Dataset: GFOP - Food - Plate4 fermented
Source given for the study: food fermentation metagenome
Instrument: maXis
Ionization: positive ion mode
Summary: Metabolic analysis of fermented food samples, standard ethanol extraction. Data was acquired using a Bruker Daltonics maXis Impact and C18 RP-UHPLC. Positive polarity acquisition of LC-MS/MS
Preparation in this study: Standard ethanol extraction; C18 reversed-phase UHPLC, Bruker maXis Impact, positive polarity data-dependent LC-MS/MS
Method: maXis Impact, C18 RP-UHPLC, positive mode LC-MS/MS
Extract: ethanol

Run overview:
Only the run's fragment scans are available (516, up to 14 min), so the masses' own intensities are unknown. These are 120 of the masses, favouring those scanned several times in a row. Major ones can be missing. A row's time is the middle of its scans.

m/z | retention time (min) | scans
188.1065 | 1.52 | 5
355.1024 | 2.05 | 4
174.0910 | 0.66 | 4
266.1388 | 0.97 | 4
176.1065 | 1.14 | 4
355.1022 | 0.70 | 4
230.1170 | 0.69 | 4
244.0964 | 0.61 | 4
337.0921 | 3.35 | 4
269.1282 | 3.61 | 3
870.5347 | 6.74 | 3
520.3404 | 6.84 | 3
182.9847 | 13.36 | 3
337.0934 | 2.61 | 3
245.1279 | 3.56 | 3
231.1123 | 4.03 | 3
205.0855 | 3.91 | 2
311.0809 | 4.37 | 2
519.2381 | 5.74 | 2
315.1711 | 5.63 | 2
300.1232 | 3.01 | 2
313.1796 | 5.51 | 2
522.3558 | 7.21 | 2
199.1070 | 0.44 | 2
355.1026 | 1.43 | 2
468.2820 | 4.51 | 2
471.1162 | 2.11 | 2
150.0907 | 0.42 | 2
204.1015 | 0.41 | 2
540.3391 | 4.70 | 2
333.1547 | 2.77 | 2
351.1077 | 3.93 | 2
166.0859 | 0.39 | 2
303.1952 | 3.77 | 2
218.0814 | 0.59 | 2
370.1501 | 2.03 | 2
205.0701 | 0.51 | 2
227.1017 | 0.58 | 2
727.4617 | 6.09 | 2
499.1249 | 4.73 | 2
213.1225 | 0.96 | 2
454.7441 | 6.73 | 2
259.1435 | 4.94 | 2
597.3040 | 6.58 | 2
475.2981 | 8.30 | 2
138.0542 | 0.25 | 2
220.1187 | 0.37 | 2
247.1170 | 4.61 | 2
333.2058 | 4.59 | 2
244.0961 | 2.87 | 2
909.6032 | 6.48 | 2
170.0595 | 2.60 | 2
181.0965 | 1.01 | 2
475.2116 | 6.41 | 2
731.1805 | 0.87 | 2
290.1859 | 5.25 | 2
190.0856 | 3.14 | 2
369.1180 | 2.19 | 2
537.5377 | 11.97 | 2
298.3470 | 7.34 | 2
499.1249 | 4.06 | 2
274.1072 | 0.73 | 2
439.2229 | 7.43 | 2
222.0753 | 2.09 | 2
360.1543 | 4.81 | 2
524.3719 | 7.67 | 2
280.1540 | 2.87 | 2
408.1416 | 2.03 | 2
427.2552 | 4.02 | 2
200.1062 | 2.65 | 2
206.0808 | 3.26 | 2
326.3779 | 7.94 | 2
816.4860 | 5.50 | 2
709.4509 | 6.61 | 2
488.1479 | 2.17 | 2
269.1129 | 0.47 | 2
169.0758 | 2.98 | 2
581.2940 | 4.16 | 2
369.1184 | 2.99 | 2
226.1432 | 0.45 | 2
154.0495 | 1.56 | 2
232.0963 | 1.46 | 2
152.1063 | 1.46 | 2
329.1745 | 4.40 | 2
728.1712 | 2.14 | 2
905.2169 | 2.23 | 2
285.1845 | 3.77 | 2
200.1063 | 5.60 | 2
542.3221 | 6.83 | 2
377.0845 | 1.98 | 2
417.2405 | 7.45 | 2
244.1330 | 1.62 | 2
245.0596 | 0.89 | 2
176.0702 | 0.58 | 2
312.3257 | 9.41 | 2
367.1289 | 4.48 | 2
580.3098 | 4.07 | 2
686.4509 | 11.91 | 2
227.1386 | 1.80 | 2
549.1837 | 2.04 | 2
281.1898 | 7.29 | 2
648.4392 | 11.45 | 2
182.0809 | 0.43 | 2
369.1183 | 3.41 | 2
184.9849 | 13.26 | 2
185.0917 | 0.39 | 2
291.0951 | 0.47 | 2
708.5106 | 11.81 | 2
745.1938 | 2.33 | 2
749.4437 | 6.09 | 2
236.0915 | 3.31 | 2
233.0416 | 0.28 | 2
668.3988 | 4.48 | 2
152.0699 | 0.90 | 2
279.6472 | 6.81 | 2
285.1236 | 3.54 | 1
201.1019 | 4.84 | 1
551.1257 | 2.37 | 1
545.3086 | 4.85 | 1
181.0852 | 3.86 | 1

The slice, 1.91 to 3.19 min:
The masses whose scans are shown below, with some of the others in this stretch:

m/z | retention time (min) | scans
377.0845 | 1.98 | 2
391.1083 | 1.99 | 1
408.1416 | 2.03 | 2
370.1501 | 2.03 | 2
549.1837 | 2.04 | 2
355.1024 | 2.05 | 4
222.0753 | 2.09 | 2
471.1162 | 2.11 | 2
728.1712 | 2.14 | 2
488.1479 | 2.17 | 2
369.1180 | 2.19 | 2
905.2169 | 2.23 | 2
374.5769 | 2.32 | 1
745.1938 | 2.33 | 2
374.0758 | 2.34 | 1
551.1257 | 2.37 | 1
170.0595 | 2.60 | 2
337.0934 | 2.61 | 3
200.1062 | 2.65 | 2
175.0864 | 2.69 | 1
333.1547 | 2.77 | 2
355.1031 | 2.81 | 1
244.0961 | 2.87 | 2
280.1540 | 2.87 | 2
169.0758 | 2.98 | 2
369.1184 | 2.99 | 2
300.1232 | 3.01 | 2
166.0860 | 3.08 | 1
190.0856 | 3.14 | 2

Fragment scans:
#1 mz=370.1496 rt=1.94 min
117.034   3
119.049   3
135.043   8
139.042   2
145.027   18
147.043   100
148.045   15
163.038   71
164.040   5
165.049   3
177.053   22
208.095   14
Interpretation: Neutral losses: C6H10O5 to 208.095. No formula scored well. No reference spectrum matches.

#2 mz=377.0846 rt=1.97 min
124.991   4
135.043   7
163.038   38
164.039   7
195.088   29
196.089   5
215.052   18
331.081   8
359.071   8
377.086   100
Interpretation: Assigned product ions: 359.071 C16H16NaO8+, 215.052 C7H12NaO6+, 163.038 C9H7O3+, 135.043 C8H7O2+. [M+Na]+ of C16H18O9; best candidate, uncertain: Chlorogenic Acid, O=C(C=Cc1ccc(O)c(O)c1)OC1CC(O)(C(=O)O)CC(O)C1O. Class: Organooxygen compounds.
Chance of each structure for C16H18O9 [M+Na]+:
  Chlorogenic Acid, O=C(C=Cc1ccc(O)c(O)c1)OC1CC(O)(C(=O)O)CC(O)C1O: 70%
  Cryptochlorogenic acid, O=C(C=Cc1ccc(O)c(O)c1)OC1C(O)CC(O)(C(=O)O)CC1O: 11%
  not listed: 19%

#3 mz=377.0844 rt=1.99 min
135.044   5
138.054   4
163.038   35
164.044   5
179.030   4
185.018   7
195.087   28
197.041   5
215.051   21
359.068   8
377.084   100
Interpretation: Fragment formulas: 215.051 C7H12NaO6+, 197.041 C7H10NaO5+, 179.030 C7H8NaO4+, 163.038 C9H7O3+, 135.044 C8H7O2+. [M+Na]+ of C16H18O9, probably Chlorogenic Acid, O=C(C=Cc1ccc(O)c(O)c1)OC1CC(O)(C(=O)O)CC(O)C1O. Class: Organooxygen compounds.
Chance of each structure for C16H18O9 [M+Na]+:
  Chlorogenic Acid, O=C(C=Cc1ccc(O)c(O)c1)OC1CC(O)(C(=O)O)CC(O)C1O: 71%
  Cryptochlorogenic acid, O=C(C=Cc1ccc(O)c(O)c1)OC1C(O)CC(O)(C(=O)O)CC1O: 11%
  not listed: 18%

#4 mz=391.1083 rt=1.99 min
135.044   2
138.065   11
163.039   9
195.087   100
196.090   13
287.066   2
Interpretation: Formula candidates: C17H19N4O5S+ 0.10. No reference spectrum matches.

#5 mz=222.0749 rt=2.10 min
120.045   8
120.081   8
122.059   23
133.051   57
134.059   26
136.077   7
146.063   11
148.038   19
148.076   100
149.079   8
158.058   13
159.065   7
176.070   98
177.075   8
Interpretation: C11H12NO4+; most likely C11H11NO4 as [M+H]+. No structure assigned.
Chance of each structure for C11H11NO4 [M+H]+:
  1-(4-hydroxyphenyl)-5-oxopyrrolidine-2-carboxylic acid, O=C(O)C1CCC(=O)N1c1ccc(O)cc1: 31%
  O=C(O)C1CCc2ccc(O)cc2NC1=O: 7%
  O=C1CCC(C(=O)O)c2cc(O)ccc2N1: 4%
  O=C1CCC(C(=O)O)Nc2ccc(O)cc21 (in silico): 3%
  not listed: 55%

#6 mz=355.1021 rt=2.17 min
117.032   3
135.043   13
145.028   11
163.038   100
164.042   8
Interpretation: Comes out with scan 3, and the two masses fit one molecule, C16H18O9, as [M+Na]+ there and [M+H]+ here. Peaks explained: 163.038 C9H7O3+, 135.043 C8H7O2+. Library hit: Chlorogenic Acid; C16H18O9; [M+H]+; O=C(C=Cc1ccc(O)c(O)c1)OC1CC(O)(C(=O)O)CC(O)C1O. Ambiguous: Cryptochlorogenic acid (O=C(C=Cc1ccc(O)c(O)c1)OC1C(O)CC(O)(C(=O)O)CC1O) fits too.

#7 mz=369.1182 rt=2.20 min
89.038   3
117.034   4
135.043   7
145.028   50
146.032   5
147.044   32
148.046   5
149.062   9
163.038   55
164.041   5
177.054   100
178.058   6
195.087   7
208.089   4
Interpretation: Peaks explained: 177.054 C10H9O3+, 163.038 C9H7O3+. 3-O-Feruloylquinic acid, COc1cc(C=CC(=O)OC2CC(O)(C(=O)O)CC(O)C2O)ccc1O or a close isomer (C17H20O9, [M+H]+).
Chance of each structure for C17H20O9 [M+H]+:
  3-O-Feruloylquinic acid, COc1cc(C=CC(=O)OC2CC(O)(C(=O)O)CC(O)C2O)ccc1O: 45%
  COc1ccc(C=CC(=O)OC2CC(O)(C(=O)O)CC(O)C2O)cc1O: 8%
  4-Feruloylquinic acid, COc1cc(C=CC(=O)OC2C(O)CC(O)(C(=O)O)CC2O)ccc1O: 4%
  not listed: 43%

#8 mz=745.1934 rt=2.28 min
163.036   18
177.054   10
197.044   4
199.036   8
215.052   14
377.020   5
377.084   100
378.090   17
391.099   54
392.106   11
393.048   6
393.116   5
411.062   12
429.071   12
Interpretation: Fragments: 215.052 C7H12NaO6+, 163.036 C7H8NaO3+. C33H38NaO18+; most likely C33H38O18 as [M+Na]+. No structure assigned. Class: Organooxygen compounds.

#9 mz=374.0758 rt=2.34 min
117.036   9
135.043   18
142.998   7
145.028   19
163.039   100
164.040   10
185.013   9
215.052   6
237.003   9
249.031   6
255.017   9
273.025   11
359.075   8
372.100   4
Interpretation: Formula candidates: C15H15F3N3O3S+ 0.76. If right, neutral C15H14F3N3O3S, [M+H]+. If C15H15F3N3O3S+: fragment formulas: 135.043 C8H7O2+, 117.036 C5H9OS+. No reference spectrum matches.

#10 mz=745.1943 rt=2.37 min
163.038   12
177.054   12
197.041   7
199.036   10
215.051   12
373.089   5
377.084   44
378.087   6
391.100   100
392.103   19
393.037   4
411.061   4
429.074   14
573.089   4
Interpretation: Assigned product ions: 429.074 C19H18NaO10+, 215.051 C7H12NaO6+, 199.036 C10H8NaO3+, 197.041 C7H10NaO5+, 177.054 C10H9O3+, 163.038 C9H7O3+. C33H38NaO18+; most likely C33H38O18 as [M+Na]+. No structure assigned. Class: Organooxygen compounds.

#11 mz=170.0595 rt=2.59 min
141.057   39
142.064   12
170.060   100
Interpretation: Neutral losses: CO to 142.064. Best ion formula, uncertain: C11H8NO+.

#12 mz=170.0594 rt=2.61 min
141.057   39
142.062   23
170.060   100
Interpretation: Best ion formula, uncertain: C11H8NO+.

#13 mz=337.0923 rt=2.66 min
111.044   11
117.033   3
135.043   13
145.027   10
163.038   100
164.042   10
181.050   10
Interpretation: Peaks explained: 181.050 C9H9O4+, 163.038 C9H7O3+, 135.043 C8H7O2+, 111.044 C6H7O2+. C16H17O8+; most likely C16H16O8 as [M+H]+. No structure assigned. Class: Cinnamic acids and derivatives.
Chance of each structure for C16H16O8 [M+H]+:
  Dactylifric acid, O=C(C=Cc1ccc(O)c(O)c1)OC1C=C(C(=O)O)CC(O)C1O: 14%
  3-Caffeoylquinic acid lactone, O=C(C=Cc1ccc(O)c(O)c1)OC1CC2(O)CC(OC2=O)C1O: 9%
  4-o-caffeoylshikimic acid, O=C(C=Cc1ccc(O)c(O)c1)OC1C(O)C=C(C(=O)O)CC1O: 7%
  O=C(C=Cc1ccc(O)c(O)c1)OC12CC(O)C(O)C(C1)OC2=O: 5%
  not listed: 65%

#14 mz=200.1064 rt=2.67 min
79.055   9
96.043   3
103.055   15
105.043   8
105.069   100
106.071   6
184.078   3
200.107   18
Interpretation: Peaks explained: 105.069 C8H9+, 79.055 C6H7+. Ion formula C13H14NO+; adduct and structure open.

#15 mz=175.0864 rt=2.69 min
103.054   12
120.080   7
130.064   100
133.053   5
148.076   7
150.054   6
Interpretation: Peaks explained: 130.064 C9H8N+, 120.080 C8H10N+, 103.054 C8H7+. C10H11N2O+; most likely C10H10N2O as [M+H]+. No structure assigned.
Chance of each structure for C10H10N2O [M+H]+:
  indole-3-acetamide, NC(=O)Cc1c[nH]c2ccccc12: 47%
  1,3-dihydro-5-methyl-2h-1,4-benzodiazepen-2-one, CC1=NCC(O)=Nc2ccccc21: 4%
  not listed: 49%

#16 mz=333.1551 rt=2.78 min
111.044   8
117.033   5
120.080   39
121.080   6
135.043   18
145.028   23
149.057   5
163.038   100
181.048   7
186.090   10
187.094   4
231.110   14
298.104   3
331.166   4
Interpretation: Formula candidates: C16H21N4O4+ 0.53. If right, neutral C16H20N4O4, [M+H]+. If C16H21N4O4+: peaks explained: 163.038 C9H7O3+, 145.028 C9H5O2+, 120.080 C8H10N+. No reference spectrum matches.

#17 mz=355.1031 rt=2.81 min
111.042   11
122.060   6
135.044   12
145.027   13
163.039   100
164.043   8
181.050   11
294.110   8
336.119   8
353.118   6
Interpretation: Assigned ions: 181.050 C9H9O4+, 163.039 C9H7O3+, 145.027 C9H5O2+, 135.044 C8H7O2+. [M+H]+ of C16H18O9; best candidate, uncertain: Chlorogenic Acid, O=C(C=Cc1ccc(O)c(O)c1)OC1CC(O)(C(=O)O)CC(O)C1O. Class: Cinnamic acids and derivatives.
Chance of each structure for C16H18O9 [M+H]+:
  Chlorogenic Acid, O=C(C=Cc1ccc(O)c(O)c1)OC1CC(O)(C(=O)O)CC(O)C1O: 62%
  Cryptochlorogenic acid, O=C(C=Cc1ccc(O)c(O)c1)OC1C(O)CC(O)(C(=O)O)CC1O: 4%
  not listed: 34%

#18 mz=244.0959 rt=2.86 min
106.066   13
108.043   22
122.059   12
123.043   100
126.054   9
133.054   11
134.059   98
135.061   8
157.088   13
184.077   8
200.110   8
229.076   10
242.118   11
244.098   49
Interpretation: Assigned product ions: 134.059 C8H8NO+, 123.043 C7H7O2+, 108.043 C6H6NO+. C14H14NO3+; most likely C14H13NO3 as [M+H]+. No structure assigned.

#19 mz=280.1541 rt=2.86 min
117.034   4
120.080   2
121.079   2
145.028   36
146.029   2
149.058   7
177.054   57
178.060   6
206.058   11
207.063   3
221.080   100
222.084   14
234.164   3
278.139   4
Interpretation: Neutral losses: C3H9N to 221.080. Fragments: 221.080 C12H13O4+, 177.054 C10H9O3+. [M]+ of C15H22NO4, probably Feruloylcholine, COc1cc(C=CC(=O)OCC[N+](C)(C)C)ccc1O. Class: Cinnamic acids and derivatives.
Chance of each structure for C15H22NO4 [M]+:
  Feruloylcholine, COc1cc(C=CC(=O)OCC[N+](C)(C)C)ccc1O: 77%
  COc1ccc(C=CC(=O)OCC[N+](C)(C)C)cc1O: 5%
  not listed: 18%

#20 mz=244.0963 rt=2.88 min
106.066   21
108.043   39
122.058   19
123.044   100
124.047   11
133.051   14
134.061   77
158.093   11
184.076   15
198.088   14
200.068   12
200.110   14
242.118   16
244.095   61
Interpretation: C14H14NO3+; most likely C14H13NO3 as [M+H]+. No structure assigned.

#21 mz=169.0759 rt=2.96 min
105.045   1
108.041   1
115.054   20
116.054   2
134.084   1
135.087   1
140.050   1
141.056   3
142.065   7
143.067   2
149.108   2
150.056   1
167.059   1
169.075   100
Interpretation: Neutral losses: HCN to 142.065. Assigned ions: 142.065 C10H8N+, 140.050 C10H6N+, 115.054 C9H7+, 105.045 C6H5N2+. [M+H]+ of C11H8N2; best candidate, uncertain: Norharman, c1ccc2c(c1)[nH]c1cnccc12. Class: Indoles and derivatives.
Chance of each structure for C11H8N2 [M+H]+:
  Norharman, c1ccc2c(c1)[nH]c1cnccc12: 57%
  5-Carboline, c1ccc2c(c1)[nH]c1ccncc12: 5%
  not listed: 38%

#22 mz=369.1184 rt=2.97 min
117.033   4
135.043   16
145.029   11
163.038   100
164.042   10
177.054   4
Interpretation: Assigned ions: 163.038 C9H7O3+, 145.029 C9H5O2+, 135.043 C8H7O2+, 117.033 C8H5O+. C17H21O9+; most likely C17H20O9 as [M+H]+. No structure assigned.

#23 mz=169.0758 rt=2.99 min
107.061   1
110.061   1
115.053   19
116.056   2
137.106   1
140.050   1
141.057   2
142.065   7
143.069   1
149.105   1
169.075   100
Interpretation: Neutral losses: HCN to 142.065. Fragment formulas: 142.065 C10H8N+, 115.053 C9H7+. [M+H]+ of C11H8N2; best candidate, uncertain: Norharman, c1ccc2c(c1)[nH]c1cnccc12. Class: Indoles and derivatives.
Chance of each structure for C11H8N2 [M+H]+:
  Norharman, c1ccc2c(c1)[nH]c1cnccc12: 57%
  5-Carboline, c1ccc2c(c1)[nH]c1ccncc12: 5%
  not listed: 38%

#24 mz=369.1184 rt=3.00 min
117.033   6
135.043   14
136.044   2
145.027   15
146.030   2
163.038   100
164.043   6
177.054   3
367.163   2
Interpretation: Fragments: 163.038 C9H7O3+, 145.027 C9H5O2+, 135.043 C8H7O2+. C17H21O9+; most likely C17H20O9 as [M+H]+. No structure assigned.

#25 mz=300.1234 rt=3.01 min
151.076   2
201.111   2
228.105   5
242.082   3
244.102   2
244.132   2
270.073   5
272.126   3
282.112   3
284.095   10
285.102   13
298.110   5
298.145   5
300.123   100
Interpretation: Neutral losses: H2O to 282.112. Assigned product ions: 282.112 C17H16NO3+, 270.073 C15H12NO4+. Ion formula C17H18NO4+; adduct and structure open.

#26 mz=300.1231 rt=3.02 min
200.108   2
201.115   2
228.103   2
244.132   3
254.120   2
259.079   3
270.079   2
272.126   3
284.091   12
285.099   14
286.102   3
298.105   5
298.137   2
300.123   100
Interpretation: Fragments: 284.091 C16H14NO4+, 272.126 C16H18NO3+, 244.132 C15H18NO2+. C17H18NO4+; most likely C17H17NO4 as [M+H]+. No structure assigned.
Chance of each structure for C17H17NO4 [M+H]+:
  Cc1c(-c2cc3cc(N(C)C)ccc3o2)oc(=O)c(C)c1O: 29%
  Cereolactam, Cc1cc(O)c2c3c(c(O)c4c(c13)OC(C)C4(C)C)NC2=O: 7%
  CCNc1ccc2oc(-c3oc(=O)c(C)c(O)c3C)cc2c1: 3%
  not listed: 61%

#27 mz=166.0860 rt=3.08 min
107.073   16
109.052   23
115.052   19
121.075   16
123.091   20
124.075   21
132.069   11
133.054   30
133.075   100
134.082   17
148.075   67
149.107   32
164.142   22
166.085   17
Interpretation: Neutral losses: H2O to 148.075, C2H2O to 124.075. Assigned product ions: 148.075 C9H10NO+, 124.075 C7H10NO+. C9H12NO2+; most likely C9H11NO2 as [M+H]+. No structure assigned. Some main peaks are unassigned, so the spectrum may be mixed.

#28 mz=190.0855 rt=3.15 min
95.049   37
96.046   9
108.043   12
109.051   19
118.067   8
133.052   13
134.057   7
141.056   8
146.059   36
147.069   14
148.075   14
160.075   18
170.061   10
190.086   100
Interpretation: Assigned product ions: 160.075 C10H10NO+, 146.059 C9H8NO+, 95.049 C6H7O+. Ion formula C11H12NO2+; adduct and structure open.

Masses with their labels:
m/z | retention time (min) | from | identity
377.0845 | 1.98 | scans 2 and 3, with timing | probably [M+Na]+ of the molecule that gives 355.1024 (putatively Chlorogenic Acid or an isomer)
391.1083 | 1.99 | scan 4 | unlabelled
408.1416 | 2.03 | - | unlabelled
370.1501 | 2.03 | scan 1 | unlabelled
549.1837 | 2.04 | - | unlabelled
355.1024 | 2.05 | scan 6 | putatively Chlorogenic Acid or an isomer, C16H18O9 [M+H]+
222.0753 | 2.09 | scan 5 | probably C11H11NO4 [M+H]+
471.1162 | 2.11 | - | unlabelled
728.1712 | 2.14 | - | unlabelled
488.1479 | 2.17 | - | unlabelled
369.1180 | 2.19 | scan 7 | 3-O-Feruloylquinic acid or an isomer, C17H20O9 [M+H]+
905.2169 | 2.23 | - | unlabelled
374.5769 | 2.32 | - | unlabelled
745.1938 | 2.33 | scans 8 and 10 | probably C33H38O18 [M+Na]+
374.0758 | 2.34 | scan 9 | unlabelled
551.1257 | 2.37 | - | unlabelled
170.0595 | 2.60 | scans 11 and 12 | tentatively C11H8NO+
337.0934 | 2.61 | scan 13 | probably C16H16O8 [M+H]+
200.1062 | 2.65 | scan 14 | C13H14NO+
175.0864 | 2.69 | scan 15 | probably C10H10N2O [M+H]+
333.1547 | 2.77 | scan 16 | unlabelled
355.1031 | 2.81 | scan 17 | tentatively Chlorogenic Acid, C16H18O9 [M+H]+
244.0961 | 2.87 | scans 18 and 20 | probably C14H13NO3 [M+H]+
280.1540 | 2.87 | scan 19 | likely Feruloylcholine, C15H22NO4 [M]+
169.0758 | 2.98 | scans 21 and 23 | tentatively Norharman, C11H8N2 [M+H]+
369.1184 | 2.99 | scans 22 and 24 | probably C17H20O9 [M+H]+
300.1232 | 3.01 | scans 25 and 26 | probably C17H17NO4 [M+H]+
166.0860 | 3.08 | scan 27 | probably C9H11NO2 [M+H]+ (the spectrum may be mixed)
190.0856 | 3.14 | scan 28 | C11H12NO2+

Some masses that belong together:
- At 2.05 min, 2 masses probably come from one molecule, putatively Chlorogenic Acid or an isomer (C16H18O9): 355.1024 [M+H]+ and 377.0845 [M+Na]+.